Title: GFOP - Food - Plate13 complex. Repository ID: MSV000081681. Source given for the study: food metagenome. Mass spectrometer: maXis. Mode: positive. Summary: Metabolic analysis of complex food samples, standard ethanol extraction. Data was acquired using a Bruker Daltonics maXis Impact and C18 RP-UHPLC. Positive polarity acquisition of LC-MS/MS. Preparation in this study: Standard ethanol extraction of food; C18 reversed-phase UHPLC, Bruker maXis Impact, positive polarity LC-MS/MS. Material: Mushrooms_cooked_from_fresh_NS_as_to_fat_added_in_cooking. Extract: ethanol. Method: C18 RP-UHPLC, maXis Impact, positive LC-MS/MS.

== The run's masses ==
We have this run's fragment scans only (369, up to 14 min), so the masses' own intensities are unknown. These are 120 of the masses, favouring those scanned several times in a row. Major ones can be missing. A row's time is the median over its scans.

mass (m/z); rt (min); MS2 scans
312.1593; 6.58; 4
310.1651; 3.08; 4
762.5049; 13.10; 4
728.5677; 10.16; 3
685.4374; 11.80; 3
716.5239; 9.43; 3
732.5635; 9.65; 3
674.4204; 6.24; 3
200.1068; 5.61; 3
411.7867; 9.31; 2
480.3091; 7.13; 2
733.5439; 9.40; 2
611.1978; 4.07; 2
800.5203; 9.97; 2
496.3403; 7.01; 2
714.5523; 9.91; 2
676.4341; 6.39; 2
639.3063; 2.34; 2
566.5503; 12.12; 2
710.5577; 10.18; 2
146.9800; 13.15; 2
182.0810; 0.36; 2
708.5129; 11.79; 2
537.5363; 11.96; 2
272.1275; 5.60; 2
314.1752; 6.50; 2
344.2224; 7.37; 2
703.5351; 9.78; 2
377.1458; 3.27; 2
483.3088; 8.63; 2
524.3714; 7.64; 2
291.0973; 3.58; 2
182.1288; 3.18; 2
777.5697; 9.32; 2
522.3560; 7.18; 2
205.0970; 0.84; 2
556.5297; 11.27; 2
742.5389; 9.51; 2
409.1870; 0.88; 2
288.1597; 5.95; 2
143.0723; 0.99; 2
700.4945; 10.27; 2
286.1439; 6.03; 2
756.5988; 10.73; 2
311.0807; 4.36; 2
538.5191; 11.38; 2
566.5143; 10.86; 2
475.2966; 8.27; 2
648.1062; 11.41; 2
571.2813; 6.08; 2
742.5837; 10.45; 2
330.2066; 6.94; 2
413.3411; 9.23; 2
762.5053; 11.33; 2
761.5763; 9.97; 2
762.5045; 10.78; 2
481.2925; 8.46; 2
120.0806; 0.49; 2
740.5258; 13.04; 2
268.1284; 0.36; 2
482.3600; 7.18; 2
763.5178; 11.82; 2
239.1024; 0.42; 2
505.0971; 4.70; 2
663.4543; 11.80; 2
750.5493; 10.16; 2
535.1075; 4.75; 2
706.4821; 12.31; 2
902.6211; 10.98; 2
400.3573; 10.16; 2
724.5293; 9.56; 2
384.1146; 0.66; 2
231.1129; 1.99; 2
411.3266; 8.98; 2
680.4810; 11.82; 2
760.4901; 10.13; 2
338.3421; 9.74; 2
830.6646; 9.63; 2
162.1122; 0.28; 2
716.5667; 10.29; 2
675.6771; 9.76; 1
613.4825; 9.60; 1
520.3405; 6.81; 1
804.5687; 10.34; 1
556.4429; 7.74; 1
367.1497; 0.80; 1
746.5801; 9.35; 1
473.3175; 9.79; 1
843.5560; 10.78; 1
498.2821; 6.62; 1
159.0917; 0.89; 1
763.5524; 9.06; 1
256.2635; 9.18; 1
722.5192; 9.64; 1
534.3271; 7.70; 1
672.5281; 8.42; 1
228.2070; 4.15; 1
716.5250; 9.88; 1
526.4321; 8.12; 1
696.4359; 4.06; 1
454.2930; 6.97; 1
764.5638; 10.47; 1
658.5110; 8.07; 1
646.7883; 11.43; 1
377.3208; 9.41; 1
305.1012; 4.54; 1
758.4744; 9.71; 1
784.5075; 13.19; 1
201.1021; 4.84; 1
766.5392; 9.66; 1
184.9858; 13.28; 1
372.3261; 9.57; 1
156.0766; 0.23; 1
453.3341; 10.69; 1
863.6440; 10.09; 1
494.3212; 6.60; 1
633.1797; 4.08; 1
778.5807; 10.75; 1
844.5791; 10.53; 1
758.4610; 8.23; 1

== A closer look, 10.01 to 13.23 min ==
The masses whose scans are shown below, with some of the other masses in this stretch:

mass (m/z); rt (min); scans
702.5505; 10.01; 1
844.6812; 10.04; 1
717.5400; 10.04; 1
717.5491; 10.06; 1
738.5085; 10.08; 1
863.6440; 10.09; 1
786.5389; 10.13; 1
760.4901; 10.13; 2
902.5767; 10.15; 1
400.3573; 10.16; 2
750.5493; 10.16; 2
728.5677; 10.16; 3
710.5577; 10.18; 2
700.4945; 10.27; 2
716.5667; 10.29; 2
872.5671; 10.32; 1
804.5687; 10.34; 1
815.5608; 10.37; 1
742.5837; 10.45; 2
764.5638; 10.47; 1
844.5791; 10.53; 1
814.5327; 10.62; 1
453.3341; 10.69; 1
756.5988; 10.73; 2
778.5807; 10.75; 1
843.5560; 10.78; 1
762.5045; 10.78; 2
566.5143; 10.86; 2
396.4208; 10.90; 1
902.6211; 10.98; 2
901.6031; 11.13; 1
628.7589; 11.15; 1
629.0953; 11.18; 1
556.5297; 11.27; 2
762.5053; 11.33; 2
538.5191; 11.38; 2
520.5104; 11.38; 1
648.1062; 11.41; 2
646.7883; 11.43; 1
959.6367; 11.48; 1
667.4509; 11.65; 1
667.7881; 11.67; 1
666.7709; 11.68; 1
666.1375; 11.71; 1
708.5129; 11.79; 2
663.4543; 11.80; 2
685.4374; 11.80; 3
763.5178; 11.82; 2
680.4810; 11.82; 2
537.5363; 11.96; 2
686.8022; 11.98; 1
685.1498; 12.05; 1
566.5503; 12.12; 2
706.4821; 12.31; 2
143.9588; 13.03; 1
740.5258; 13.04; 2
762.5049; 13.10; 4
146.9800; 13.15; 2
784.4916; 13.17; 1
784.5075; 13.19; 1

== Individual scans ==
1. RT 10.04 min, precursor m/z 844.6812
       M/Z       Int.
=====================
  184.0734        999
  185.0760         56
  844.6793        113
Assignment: Level 3: PC 40:1 | C48H94NO8P | [M+H]+.
Peak formulas, by exact mass:
184.0734 C5H15NO4P+
844.6793 precursor

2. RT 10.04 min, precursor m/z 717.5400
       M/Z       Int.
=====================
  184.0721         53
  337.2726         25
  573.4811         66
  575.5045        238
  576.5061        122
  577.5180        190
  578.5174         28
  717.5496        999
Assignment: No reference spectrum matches. Formula candidates: C42H73N2O7+ 0.12.

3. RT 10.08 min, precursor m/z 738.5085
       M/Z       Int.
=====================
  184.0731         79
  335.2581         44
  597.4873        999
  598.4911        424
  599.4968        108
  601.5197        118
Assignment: Composition C41H73NO8P+; not identified further.
Peak formulas, by exact mass:
184.0731 C5H15NO4P+
335.2581 C21H35O3+
597.4873 C39H65O4+
601.5197 C39H69O4+

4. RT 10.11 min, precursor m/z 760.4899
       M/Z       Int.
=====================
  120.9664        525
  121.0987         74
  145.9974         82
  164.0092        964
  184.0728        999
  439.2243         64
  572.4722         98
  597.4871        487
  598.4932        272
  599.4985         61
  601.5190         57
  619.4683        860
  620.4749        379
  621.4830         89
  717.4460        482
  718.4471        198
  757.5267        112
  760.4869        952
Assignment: Composition C41H72NNaO8P+; not identified further.
Peak formulas, by exact mass:
145.9974 C2H6NNaO3P+
164.0092 C2H8NNaO4P+
439.2243 C23H36O6P+
619.4683 C39H64NaO4+
620.4749 C35H68NNaO4P+
717.4460 C39H67NaO8P+ loss of C2H5N
760.4869 precursor

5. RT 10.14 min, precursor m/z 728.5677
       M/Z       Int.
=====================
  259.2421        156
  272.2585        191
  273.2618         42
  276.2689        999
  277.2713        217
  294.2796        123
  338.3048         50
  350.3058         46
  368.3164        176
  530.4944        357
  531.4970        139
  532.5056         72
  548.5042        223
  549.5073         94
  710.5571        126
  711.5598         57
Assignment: [M+H]+ of HexCer 35:2;O3, C41H77NO9.
Peak formulas, by exact mass:
259.2421 C19H31+
272.2585 C16H34NO2+
276.2689 C19H34N+
294.2796 C19H36NO+
338.3048 C21H40NO2+
350.3058 C22H40NO2+
368.3164 C22H42NO3+
530.4944 C35H64NO2+
548.5042 C35H66NO3+
710.5571 C41H76NO8+ loss of H2O

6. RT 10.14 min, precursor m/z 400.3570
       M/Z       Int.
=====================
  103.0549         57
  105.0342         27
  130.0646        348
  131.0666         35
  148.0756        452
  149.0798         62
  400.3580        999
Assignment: Ion formula probably C27H46NO+. A better scan would help confirm this.
Peak formulas, by exact mass:
103.0549 C8H7+
105.0342 C7H5O+
130.0646 C9H8N+
148.0756 C9H10NO+
400.3580 precursor
Structure candidates for C27H45NO [M+H]+, most likely first:
18% 3-octadecylimino-1,2-dihydroinden-4-ol, CCCCCCCCCCCCCCCCCCN=C1CCc2cccc(O)c21
82% something else

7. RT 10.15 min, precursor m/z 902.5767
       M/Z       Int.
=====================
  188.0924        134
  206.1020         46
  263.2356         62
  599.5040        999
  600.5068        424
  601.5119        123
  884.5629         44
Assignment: Likely formula C47H84NO13P ([M+H]+, ion C47H85NO13P+). Likely class: Glycerophospholipids.
Peak formulas, by exact mass:
188.0924 C8H14NO4+
206.1020 C8H16NO5+
263.2356 C18H31O+
599.5040 C39H67O4+
884.5629 C47H83NO12P+ loss of H2O
Structure candidates for C47H84NO13P [M+H]+, most likely first:
22% CCCCCC=CCC=CCCCCCCCC(=O)OCC(COP(=O)(O)OCCNCC1(O)OCC(O)C(O)C1O)OC(=O)CCCCCCCC=CCC=CCCCCC (in silico)
78% something else

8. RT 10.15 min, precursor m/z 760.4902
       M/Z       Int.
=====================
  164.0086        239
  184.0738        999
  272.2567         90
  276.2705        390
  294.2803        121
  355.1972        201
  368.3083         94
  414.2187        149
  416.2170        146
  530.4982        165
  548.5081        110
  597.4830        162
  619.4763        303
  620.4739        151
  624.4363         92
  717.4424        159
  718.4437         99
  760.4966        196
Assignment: Composition C41H72NNaO8P+; not identified further. Another ion of the same compound would help confirm this.
Peak formulas, by exact mass:
164.0086 C2H8NNaO4P+
294.2803 C19H36NO+
416.2170 C18H36NNaO6P+
718.4437 C38H66NNaO8P+ loss of C3H6
760.4966 precursor

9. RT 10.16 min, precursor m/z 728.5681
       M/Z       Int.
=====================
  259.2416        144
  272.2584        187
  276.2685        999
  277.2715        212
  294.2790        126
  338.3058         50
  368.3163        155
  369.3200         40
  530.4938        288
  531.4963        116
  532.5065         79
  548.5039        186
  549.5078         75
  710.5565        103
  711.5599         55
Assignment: [M+H]+ of HexCer 35:2;O3, C41H77NO9.
Peak formulas, by exact mass:
259.2416 C19H31+
272.2584 C16H34NO2+
276.2685 C19H34N+
294.2790 C19H36NO+
338.3058 C21H40NO2+
368.3163 C22H42NO3+
530.4938 C35H64NO2+
532.5065 C35H66NO2+
548.5039 C35H66NO3+
710.5565 C41H76NO8+ loss of H2O

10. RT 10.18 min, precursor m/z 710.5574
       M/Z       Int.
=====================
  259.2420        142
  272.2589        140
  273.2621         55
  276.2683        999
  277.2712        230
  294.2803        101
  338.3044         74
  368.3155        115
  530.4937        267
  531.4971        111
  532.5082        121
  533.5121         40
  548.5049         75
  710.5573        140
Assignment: Elutes with scan 5, and together they fit one molecule, C41H77NO9, as [M+H]+ there and [M+H-H2O]+ here. That would make the ion C41H76NO8+.
Peak formulas, by exact mass:
259.2420 C19H31+
272.2589 C16H34NO2+
276.2683 C19H34N+
294.2803 C19H36NO+
338.3044 C21H40NO2+
368.3155 C22H42NO3+
530.4937 C35H64NO2+
532.5082 C35H66NO2+
548.5049 C35H66NO3+
710.5573 precursor

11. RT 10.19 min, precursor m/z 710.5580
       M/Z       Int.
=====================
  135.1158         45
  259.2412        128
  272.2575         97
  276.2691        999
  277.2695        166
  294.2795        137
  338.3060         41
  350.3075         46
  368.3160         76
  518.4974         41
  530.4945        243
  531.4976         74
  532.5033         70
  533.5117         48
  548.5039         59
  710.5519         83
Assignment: Elutes with scan 5, and the two masses fit one molecule, C41H77NO9, as [M+H]+ there and [M+H-H2O]+ here. That would make the ion C41H76NO8+.
Peak formulas, by exact mass:
135.1158 C10H15+
259.2412 C19H31+
272.2575 C16H34NO2+
276.2691 C19H34N+
294.2795 C19H36NO+
338.3060 C21H40NO2+
368.3160 C22H42NO3+
530.4945 C35H64NO2+
548.5039 C35H66NO3+
710.5519 precursor

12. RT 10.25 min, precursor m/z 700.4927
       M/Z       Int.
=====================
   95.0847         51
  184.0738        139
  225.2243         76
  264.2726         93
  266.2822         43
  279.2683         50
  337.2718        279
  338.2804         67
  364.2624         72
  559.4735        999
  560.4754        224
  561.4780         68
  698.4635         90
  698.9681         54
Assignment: Composition C38H71NO8P+; not identified further.
Peak formulas, by exact mass:
95.0847 C7H11+
184.0738 C5H15NO4P+
279.2683 C19H35O+
338.2804 C17H41NO3P+
559.4735 C36H63O4+

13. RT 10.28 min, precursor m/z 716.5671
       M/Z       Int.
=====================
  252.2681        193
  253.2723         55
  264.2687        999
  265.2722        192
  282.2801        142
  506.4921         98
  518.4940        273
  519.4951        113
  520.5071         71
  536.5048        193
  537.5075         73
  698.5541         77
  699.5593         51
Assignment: Likely formula C40H77NO9 ([M+H]+, ion C40H78NO9+). Likely class: Sphingolipids.
Peak formulas, by exact mass:
252.2681 C17H34N+
264.2687 C18H34N+
282.2801 C18H36NO+
506.4921 C33H64NO2+
518.4940 C34H64NO2+
520.5071 C34H66NO2+
536.5048 C34H66NO3+
698.5541 C40H76NO8+ loss of H2O

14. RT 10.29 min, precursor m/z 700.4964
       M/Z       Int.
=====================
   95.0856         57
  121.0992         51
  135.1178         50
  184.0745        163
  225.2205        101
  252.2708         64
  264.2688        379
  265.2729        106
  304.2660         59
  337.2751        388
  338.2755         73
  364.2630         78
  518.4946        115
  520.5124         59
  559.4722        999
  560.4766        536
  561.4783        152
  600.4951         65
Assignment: Composition C38H71NO8P+; not identified further.
Peak formulas, by exact mass:
95.0856 C7H11+
225.2205 C15H29O+
264.2688 C18H34N+
337.2751 C21H37O3+
364.2630 C25H34NO+
518.4946 C34H64NO2+
559.4722 C36H63O4+

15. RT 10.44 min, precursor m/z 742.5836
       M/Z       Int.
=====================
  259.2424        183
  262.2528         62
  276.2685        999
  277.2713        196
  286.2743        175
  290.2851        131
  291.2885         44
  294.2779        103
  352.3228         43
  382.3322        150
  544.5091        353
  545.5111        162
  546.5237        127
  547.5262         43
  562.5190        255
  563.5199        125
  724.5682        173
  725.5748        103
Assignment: [M+H]+ of HexCer 36:2;O3, C42H79NO9.
Peak formulas, by exact mass:
259.2424 C19H31+
262.2528 C18H32N+
276.2685 C19H34N+
286.2743 C17H36NO2+
290.2851 C20H36N+
294.2779 C19H36NO+
382.3322 C23H44NO3+
544.5091 C36H66NO2+
546.5237 C36H68NO2+
562.5190 C36H68NO3+
724.5682 C42H78NO8+ loss of H2O

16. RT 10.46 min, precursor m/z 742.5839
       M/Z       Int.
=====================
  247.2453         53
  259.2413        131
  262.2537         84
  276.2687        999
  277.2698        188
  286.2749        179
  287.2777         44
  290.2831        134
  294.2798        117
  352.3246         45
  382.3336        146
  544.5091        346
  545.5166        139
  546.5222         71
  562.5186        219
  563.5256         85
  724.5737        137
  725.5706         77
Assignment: [M+H]+ of HexCer 36:2;O3, C42H79NO9.
Peak formulas, by exact mass:
259.2413 C19H31+
262.2537 C18H32N+
276.2687 C19H34N+
286.2749 C17H36NO2+
290.2831 C20H36N+
294.2798 C19H36NO+
544.5091 C36H66NO2+
545.5166 C36H67NO2+•
546.5222 C36H68NO2+
562.5186 C36H68NO3+
724.5737 C42H78NO8+ loss of H2O

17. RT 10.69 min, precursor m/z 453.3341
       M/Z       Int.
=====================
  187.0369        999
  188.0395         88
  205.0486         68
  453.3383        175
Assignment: Ion formula probably C28H46NaO3+.
Peak formulas, by exact mass:
187.0369 C9H8NaO3+
453.3383 precursor
Structure candidates for C28H46O3 [M+Na]+, most likely first:
11% Cc1c(O)cc2c(c1C=O)OC(C)(CCCC(C)CCCC(C)CCCC(C)C)CC2
10% Cc1cc(O)c(C=O)c2c1OC(C)(CCCC(C)CCCC(C)CCCC(C)C)CC2
6% CC(=O)c1c(O)ccc2c1OC(C)(CCCC(C)CCCC(C)CCCC(C)C)CC2
4% CC(=O)c1cc2c(cc1O)OC(C)(CCCC(C)CCCC(C)CCCC(C)C)CC2
69% something else

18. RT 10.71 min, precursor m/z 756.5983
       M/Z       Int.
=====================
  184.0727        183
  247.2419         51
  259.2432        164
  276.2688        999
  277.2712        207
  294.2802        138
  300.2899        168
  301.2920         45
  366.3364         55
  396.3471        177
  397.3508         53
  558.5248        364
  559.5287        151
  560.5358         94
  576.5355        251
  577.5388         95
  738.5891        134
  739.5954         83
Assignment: Likely formula C43H81NO9 ([M+H]+, ion C43H82NO9+). Likely class: Sphingolipids.
Peak formulas, by exact mass:
247.2419 C18H31+
276.2688 C19H34N+
294.2802 C19H36NO+
300.2899 C18H38NO2+
366.3364 C23H44NO2+
396.3471 C24H46NO3+
558.5248 C37H68NO2+
576.5355 C37H70NO3+
738.5891 C43H80NO8+ loss of H2O

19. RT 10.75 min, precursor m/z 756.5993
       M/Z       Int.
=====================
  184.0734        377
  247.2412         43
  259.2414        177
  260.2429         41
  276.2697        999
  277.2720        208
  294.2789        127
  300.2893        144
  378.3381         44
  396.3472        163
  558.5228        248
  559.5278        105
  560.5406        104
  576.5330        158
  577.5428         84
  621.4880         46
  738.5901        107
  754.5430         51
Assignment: C42H75FN9O2+ fits the precursor's mass; [M+H]+ of C42H74FN9O2. Structure not assigned.
Peak formulas, by exact mass:
247.2412 C18H31+
259.2414 C19H31+
294.2789 C19H36NO+
300.2893 C18H38NO2+
378.3381 C24H44NO2+
396.3472 C17H43FN7O2+
621.4880 C39H62FN4O+
738.5901 C42H73FN9O+ loss of H2O

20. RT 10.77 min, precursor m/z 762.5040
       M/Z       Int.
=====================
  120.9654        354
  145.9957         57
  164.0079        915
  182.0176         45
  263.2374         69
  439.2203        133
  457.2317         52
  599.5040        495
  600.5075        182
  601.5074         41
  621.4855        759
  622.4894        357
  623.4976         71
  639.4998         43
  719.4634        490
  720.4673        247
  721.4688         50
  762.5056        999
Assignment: Likely formula C41H74NO8P ([M+Na]+, ion C41H74NNaO8P+).
Peak formulas, by exact mass:
164.0079 C2H8NNaO4P+
263.2374 C18H31O+
439.2203 C21H37NaO6P+
457.2317 C21H39NaO7P+
599.5040 C39H67O4+
719.4634 C39H69NaO8P+ loss of C2H5N
720.4673 C39H70NaO8P+•
762.5056 precursor

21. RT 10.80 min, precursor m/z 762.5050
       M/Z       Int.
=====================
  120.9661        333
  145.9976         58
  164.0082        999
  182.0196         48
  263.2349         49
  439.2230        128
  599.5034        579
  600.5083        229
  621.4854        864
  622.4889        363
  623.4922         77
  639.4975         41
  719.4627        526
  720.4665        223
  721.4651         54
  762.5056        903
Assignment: Likely formula C41H74NO8P ([M+Na]+, ion C41H74NNaO8P+).
Peak formulas, by exact mass:
145.9976 C2H6NNaO3P+
164.0082 C2H8NNaO4P+
182.0196 C2H10NNaO5P+
263.2349 C16H32NaO+
719.4627 C39H69NaO8P+ loss of C2H5N
762.5056 precursor

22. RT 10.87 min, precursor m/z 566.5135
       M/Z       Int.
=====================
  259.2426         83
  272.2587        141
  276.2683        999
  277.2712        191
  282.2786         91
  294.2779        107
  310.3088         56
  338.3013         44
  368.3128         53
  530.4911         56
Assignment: Likely the lipid Cer 35:2;O3 (C35H67NO4, [M+H]+).
Peak formulas, by exact mass:
259.2426 C19H31+
272.2587 C16H34NO2+
276.2683 C19H34N+
282.2786 C18H36NO+
294.2779 C19H36NO+
310.3088 C20H40NO+
530.4911 C35H64NO2+ loss of 2 H2O

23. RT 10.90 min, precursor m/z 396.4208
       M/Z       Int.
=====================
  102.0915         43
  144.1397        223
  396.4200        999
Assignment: Composition C26H54NO+; not identified further. A better scan would help confirm this.

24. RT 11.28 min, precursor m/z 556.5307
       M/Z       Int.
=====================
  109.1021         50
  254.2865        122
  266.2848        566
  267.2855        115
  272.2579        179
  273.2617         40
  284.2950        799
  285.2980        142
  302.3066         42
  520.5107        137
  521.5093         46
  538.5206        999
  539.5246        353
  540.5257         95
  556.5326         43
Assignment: Likely the lipid Cer 34:0;O3 (C34H69NO4, [M+H]+).
Peak formulas, by exact mass:
109.1021 C8H13+
266.2848 C18H36N+
272.2579 C16H34NO2+
284.2950 C18H38NO+
520.5107 C34H66NO2+ loss of 2 H2O
538.5206 C34H68NO3+ loss of H2O
556.5326 precursor

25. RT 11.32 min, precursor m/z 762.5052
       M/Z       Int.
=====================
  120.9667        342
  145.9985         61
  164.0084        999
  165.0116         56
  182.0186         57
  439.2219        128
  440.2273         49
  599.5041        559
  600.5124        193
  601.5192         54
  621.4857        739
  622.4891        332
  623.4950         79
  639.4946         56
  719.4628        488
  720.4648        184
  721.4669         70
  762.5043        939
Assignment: Likely formula C41H74NO8P ([M+Na]+, ion C41H74NNaO8P+).
Peak formulas, by exact mass:
145.9985 C2H6NNaO3P+
164.0084 C2H8NNaO4P+
182.0186 C2H10NNaO5P+
439.2219 C21H37NaO6P+
599.5041 C39H67O4+
601.5192 C39H69O4+
719.4628 C39H69NaO8P+ loss of C2H5N
762.5043 precursor

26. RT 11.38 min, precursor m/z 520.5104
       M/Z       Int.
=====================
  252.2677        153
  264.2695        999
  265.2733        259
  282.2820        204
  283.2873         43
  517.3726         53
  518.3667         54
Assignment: ceramide; Cer 18:1;O2/16:0; C34H67NO3; [M+H-H2O]+. Double-bond positions are not determined.
Peak formulas, by exact mass:
252.2677 C17H34N+
264.2695 C18H34N+

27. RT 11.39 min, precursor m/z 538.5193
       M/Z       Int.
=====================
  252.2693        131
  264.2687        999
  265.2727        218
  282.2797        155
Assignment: Appears at about the same time as scan 26, and the two masses fit one molecule, C34H67NO3, as [M+H-H2O]+ there and [M+H]+ here. Fragments are those of a ceramide. Mass fits Cer 18:1;O2/16:0, C34H67NO3, as [M+H]+. Double-bond positions are not determined.
Peak formulas, by exact mass:
252.2693 C17H34N+
264.2687 C18H34N+
282.2797 C18H36NO+

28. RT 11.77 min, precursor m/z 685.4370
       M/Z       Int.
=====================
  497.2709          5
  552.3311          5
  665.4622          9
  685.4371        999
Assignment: Ion formula probably C42H63NaO4P+. Another ion of the same compound would help confirm this.

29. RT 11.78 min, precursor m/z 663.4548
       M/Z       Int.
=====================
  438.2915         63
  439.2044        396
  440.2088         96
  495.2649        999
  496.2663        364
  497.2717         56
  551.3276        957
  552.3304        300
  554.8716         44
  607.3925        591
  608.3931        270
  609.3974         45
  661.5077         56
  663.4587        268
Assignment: Tris(2,4-di-tert-butylphenyl)phosphate, C42H63O4P, [M+H]+, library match (level 2). SMILES CC(C)(C)c1ccc(OP(=O)(Oc2ccc(C(C)(C)C)cc2C(C)(C)C)Oc2ccc(C(C)(C)C)cc2C(C)(C)C)c(C(C)(C)C)c1 Regioisomers cannot be ruled out by MS2.
Peak formulas, by exact mass:
439.2044 C26H32O4P+
495.2649 C30H40O4P+
551.3276 C34H48O4P+
607.3925 C38H56O4P+ loss of C4H8
663.4587 precursor

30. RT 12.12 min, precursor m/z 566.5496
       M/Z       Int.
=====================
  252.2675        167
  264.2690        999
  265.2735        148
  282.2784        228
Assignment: Lipid: Cer 18:1;O2/18:0 (C36H71NO3, [M+H]+). Double-bond positions are not determined.
Peak formulas, by exact mass:
252.2675 C17H34N+
264.2690 C18H34N+
282.2784 C18H36NO+

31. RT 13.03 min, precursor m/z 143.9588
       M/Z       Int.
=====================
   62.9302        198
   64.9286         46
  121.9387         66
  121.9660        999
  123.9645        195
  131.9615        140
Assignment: Reads as inorganic or metal-containing ion.

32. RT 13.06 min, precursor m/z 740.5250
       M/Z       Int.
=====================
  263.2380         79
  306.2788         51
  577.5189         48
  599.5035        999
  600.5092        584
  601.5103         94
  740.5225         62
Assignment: Lipid: PE 36:4 (C41H74NO8P, [M+H]+).
Peak formulas, by exact mass:
263.2380 C18H31O+
306.2788 C20H36NO+
577.5189 C37H69O4+
599.5035 C39H67O4+
600.5092 C35H71NO4P+
740.5225 precursor

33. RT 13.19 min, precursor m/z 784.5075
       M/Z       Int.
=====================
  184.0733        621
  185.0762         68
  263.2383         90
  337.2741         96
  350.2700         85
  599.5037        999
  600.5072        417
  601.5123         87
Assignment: Likely formula C42H74NO10P ([M+H]+, ion C42H75NO10P+).
Peak formulas, by exact mass:
184.0733 C5H15NO4P+
337.2741 C21H37O3+
350.2700 C21H36NO3+
599.5037 C39H67O4+

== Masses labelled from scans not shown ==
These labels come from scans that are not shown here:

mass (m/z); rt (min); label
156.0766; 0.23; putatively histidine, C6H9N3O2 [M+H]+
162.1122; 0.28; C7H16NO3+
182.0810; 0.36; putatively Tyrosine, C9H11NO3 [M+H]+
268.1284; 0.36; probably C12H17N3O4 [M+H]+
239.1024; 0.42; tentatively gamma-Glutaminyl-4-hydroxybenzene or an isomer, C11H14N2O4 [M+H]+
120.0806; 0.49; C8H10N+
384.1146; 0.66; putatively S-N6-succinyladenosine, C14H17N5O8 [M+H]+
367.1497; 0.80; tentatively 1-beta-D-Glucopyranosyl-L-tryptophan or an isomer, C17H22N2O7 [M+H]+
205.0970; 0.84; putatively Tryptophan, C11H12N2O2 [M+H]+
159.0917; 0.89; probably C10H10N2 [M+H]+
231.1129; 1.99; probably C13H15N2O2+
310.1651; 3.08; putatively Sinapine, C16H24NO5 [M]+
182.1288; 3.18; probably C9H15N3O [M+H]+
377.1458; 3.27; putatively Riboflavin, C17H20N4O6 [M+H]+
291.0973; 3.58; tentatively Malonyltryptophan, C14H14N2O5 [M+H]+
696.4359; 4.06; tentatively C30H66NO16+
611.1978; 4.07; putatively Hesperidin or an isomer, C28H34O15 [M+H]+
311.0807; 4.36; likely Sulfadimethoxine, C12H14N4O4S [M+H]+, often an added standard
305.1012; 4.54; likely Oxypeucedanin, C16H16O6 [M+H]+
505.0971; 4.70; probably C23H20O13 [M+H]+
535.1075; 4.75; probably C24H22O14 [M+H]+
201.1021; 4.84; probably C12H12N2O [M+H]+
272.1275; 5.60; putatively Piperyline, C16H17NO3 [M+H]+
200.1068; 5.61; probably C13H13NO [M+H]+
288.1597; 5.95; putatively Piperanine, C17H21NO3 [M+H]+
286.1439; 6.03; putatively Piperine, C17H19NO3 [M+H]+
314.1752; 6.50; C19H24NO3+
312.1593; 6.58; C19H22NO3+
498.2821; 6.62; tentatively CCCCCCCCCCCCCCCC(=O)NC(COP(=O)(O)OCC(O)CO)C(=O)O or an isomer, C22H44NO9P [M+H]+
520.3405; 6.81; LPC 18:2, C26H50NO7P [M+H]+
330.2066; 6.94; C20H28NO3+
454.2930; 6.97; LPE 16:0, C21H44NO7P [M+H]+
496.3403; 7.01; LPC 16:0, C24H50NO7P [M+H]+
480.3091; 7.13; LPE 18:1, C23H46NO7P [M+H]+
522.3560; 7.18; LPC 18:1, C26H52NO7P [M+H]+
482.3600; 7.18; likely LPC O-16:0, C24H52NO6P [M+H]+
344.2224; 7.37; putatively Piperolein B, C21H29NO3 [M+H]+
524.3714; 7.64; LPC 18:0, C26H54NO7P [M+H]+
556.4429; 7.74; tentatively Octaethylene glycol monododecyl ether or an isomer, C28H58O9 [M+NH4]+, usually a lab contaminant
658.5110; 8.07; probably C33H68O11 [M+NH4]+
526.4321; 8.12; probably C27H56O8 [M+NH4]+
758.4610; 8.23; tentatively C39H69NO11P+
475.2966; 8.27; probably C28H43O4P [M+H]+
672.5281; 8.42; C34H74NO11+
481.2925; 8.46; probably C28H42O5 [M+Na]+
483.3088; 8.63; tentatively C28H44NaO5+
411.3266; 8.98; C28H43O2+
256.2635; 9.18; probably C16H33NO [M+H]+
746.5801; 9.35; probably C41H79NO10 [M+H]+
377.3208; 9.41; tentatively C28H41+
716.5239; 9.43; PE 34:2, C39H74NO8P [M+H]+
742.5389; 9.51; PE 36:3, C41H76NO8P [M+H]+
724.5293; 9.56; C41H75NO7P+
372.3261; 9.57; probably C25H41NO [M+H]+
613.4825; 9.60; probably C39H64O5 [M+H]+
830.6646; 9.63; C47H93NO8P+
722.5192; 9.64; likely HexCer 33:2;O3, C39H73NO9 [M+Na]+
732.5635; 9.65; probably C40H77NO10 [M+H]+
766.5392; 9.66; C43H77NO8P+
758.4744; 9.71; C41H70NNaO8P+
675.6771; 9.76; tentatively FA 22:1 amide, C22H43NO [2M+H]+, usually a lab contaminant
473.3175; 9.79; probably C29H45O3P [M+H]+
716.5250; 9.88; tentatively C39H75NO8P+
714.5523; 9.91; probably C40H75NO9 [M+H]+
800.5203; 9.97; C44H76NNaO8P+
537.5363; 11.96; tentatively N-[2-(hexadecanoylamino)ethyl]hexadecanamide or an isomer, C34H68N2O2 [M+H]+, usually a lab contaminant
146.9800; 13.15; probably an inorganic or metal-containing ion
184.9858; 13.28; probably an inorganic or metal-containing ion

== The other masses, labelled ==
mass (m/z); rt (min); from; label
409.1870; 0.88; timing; probably [2M+H]+ of the molecule that gives 205.0970 (putatively Tryptophan)
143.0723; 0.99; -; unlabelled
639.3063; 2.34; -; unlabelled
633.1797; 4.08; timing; probably [M+Na]+ of the molecule that gives 611.1978 (putatively Hesperidin or an isomer)
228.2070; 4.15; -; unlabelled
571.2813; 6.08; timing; probably [2M+H]+ of the molecule that gives 286.1439 (putatively Piperine)
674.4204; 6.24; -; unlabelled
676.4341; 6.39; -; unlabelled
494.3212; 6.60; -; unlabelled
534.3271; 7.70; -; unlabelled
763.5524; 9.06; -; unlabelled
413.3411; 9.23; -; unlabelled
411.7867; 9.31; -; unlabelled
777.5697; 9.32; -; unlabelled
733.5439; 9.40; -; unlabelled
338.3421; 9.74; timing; probably [M+H]+ of the molecule that gives 675.6771 (tentatively FA 22:1 amide), usually a lab contaminant
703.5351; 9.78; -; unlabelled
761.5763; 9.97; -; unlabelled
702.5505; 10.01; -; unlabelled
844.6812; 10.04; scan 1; PC 40:1, C48H94NO8P [M+H]+
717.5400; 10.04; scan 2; unlabelled
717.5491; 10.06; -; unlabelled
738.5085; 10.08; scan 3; C41H73NO8P+
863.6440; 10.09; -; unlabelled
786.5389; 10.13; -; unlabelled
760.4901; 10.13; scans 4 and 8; C41H72NNaO8P+
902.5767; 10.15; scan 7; probably C47H84NO13P [M+H]+
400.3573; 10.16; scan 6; tentatively C27H46NO+
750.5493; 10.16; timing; probably [M+Na]+ of the molecule that gives 728.5677 (HexCer 35:2;O3)
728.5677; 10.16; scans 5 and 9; HexCer 35:2;O3, C41H77NO9 [M+H]+
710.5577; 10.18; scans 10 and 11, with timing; probably [M+H-H2O]+ of the molecule that gives 728.5677 (HexCer 35:2;O3)
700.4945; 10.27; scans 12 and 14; C38H71NO8P+
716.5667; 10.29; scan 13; probably C40H77NO9 [M+H]+
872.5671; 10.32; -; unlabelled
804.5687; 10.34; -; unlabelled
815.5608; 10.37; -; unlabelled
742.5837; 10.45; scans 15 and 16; HexCer 36:2;O3, C42H79NO9 [M+H]+
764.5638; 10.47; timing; probably [M+Na]+ of the molecule that gives 742.5837 (HexCer 36:2;O3)
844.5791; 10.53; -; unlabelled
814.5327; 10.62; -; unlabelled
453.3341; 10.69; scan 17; tentatively C28H46NaO3+
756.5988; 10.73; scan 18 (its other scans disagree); probably C43H81NO9 [M+H]+
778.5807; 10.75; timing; probably [M+Na]+ of the molecule that gives 756.5988 (C43H81NO9)
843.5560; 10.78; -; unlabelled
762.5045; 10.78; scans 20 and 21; probably C41H74NO8P [M+Na]+
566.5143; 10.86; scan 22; likely Cer 35:2;O3, C35H67NO4 [M+H]+
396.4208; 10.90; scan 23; probably C26H54NO+
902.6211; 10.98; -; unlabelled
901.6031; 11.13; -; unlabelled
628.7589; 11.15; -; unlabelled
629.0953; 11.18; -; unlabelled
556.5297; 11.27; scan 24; likely Cer 34:0;O3, C34H69NO4 [M+H]+
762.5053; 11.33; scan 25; probably C41H74NO8P [M+Na]+
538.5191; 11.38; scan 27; Cer 18:1;O2/16:0, C34H67NO3 [M+H]+
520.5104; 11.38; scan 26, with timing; probably [M+H-H2O]+ of the molecule that gives 538.5191 (Cer 18:1;O2/16:0)
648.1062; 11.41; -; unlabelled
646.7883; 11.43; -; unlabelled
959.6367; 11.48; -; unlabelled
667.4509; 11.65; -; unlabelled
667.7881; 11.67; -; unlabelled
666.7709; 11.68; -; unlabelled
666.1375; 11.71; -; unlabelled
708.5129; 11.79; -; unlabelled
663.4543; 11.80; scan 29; putatively Tris(2,4-di-tert-butylphenyl)phosphate, C42H63O4P [M+H]+, usually a lab contaminant
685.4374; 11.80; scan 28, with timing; probably [M+Na]+ of the molecule that gives 663.4543 (putatively Tris(2,4-di-tert-butylphenyl)phosphate), usually a lab contaminant
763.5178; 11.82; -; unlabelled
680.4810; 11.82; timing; probably [M+NH4]+ of the molecule that gives 663.4543 (putatively Tris(2,4-di-tert-butylphenyl)phosphate), usually a lab contaminant
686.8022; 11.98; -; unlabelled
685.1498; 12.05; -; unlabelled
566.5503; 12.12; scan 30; Cer 18:1;O2/18:0, C36H71NO3 [M+H]+
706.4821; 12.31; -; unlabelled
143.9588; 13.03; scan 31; probably an inorganic or metal-containing ion
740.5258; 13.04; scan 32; PE 36:4, C41H74NO8P [M+H]+
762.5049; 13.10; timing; probably [M+Na]+ of the molecule that gives 740.5258 (PE 36:4)
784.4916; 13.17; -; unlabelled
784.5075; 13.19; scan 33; probably C42H74NO10P [M+H]+

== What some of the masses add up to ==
- At 0.84 min, 2 masses probably come from one molecule, putatively Tryptophan (C11H12N2O2): 205.0970 [M+H]+ and 409.1870 [2M+H]+.
- At 4.07 min, 2 masses probably come from one molecule, putatively Hesperidin or an isomer (C28H34O15): 611.1978 [M+H]+ and 633.1797 [M+Na]+.
- At 6.03 min, 2 masses probably come from one molecule, putatively Piperine (C17H19NO3): 286.1439 [M+H]+ and 571.2813 [2M+H]+.
- At 9.76 min, 2 masses probably come from one molecule, tentatively FA 22:1 amide (C22H43NO), usually a lab contaminant: 675.6771 [2M+H]+ and 338.3421 [M+H]+.
- At 10.16 min, 3 masses probably come from one molecule, HexCer 35:2;O3 (C41H77NO9): 728.5677 [M+H]+, 750.5493 [M+Na]+ and 710.5577 [M+H-H2O]+.
- At 10.45 min, 2 masses probably come from one molecule, HexCer 36:2;O3 (C42H79NO9): 742.5837 [M+H]+ and 764.5638 [M+Na]+.
- At 10.73 min, 2 masses probably come from one molecule, C43H81NO9: 756.5988 [M+H]+ and 778.5807 [M+Na]+.
- At 11.38 min, 2 masses probably come from one molecule, Cer 18:1;O2/16:0 (C34H67NO3): 538.5191 [M+H]+ and 520.5104 [M+H-H2O]+.
- At 11.80 min, 3 masses probably come from one molecule, putatively Tris(2,4-di-tert-butylphenyl)phosphate (C42H63O4P), usually a lab contaminant: 663.4543 [M+H]+, 685.4374 [M+Na]+ and 680.4810 [M+NH4]+.
- At 13.04 min, 2 masses probably come from one molecule, PE 36:4 (C41H74NO8P): 740.5258 [M+H]+ and 762.5049 [M+Na]+.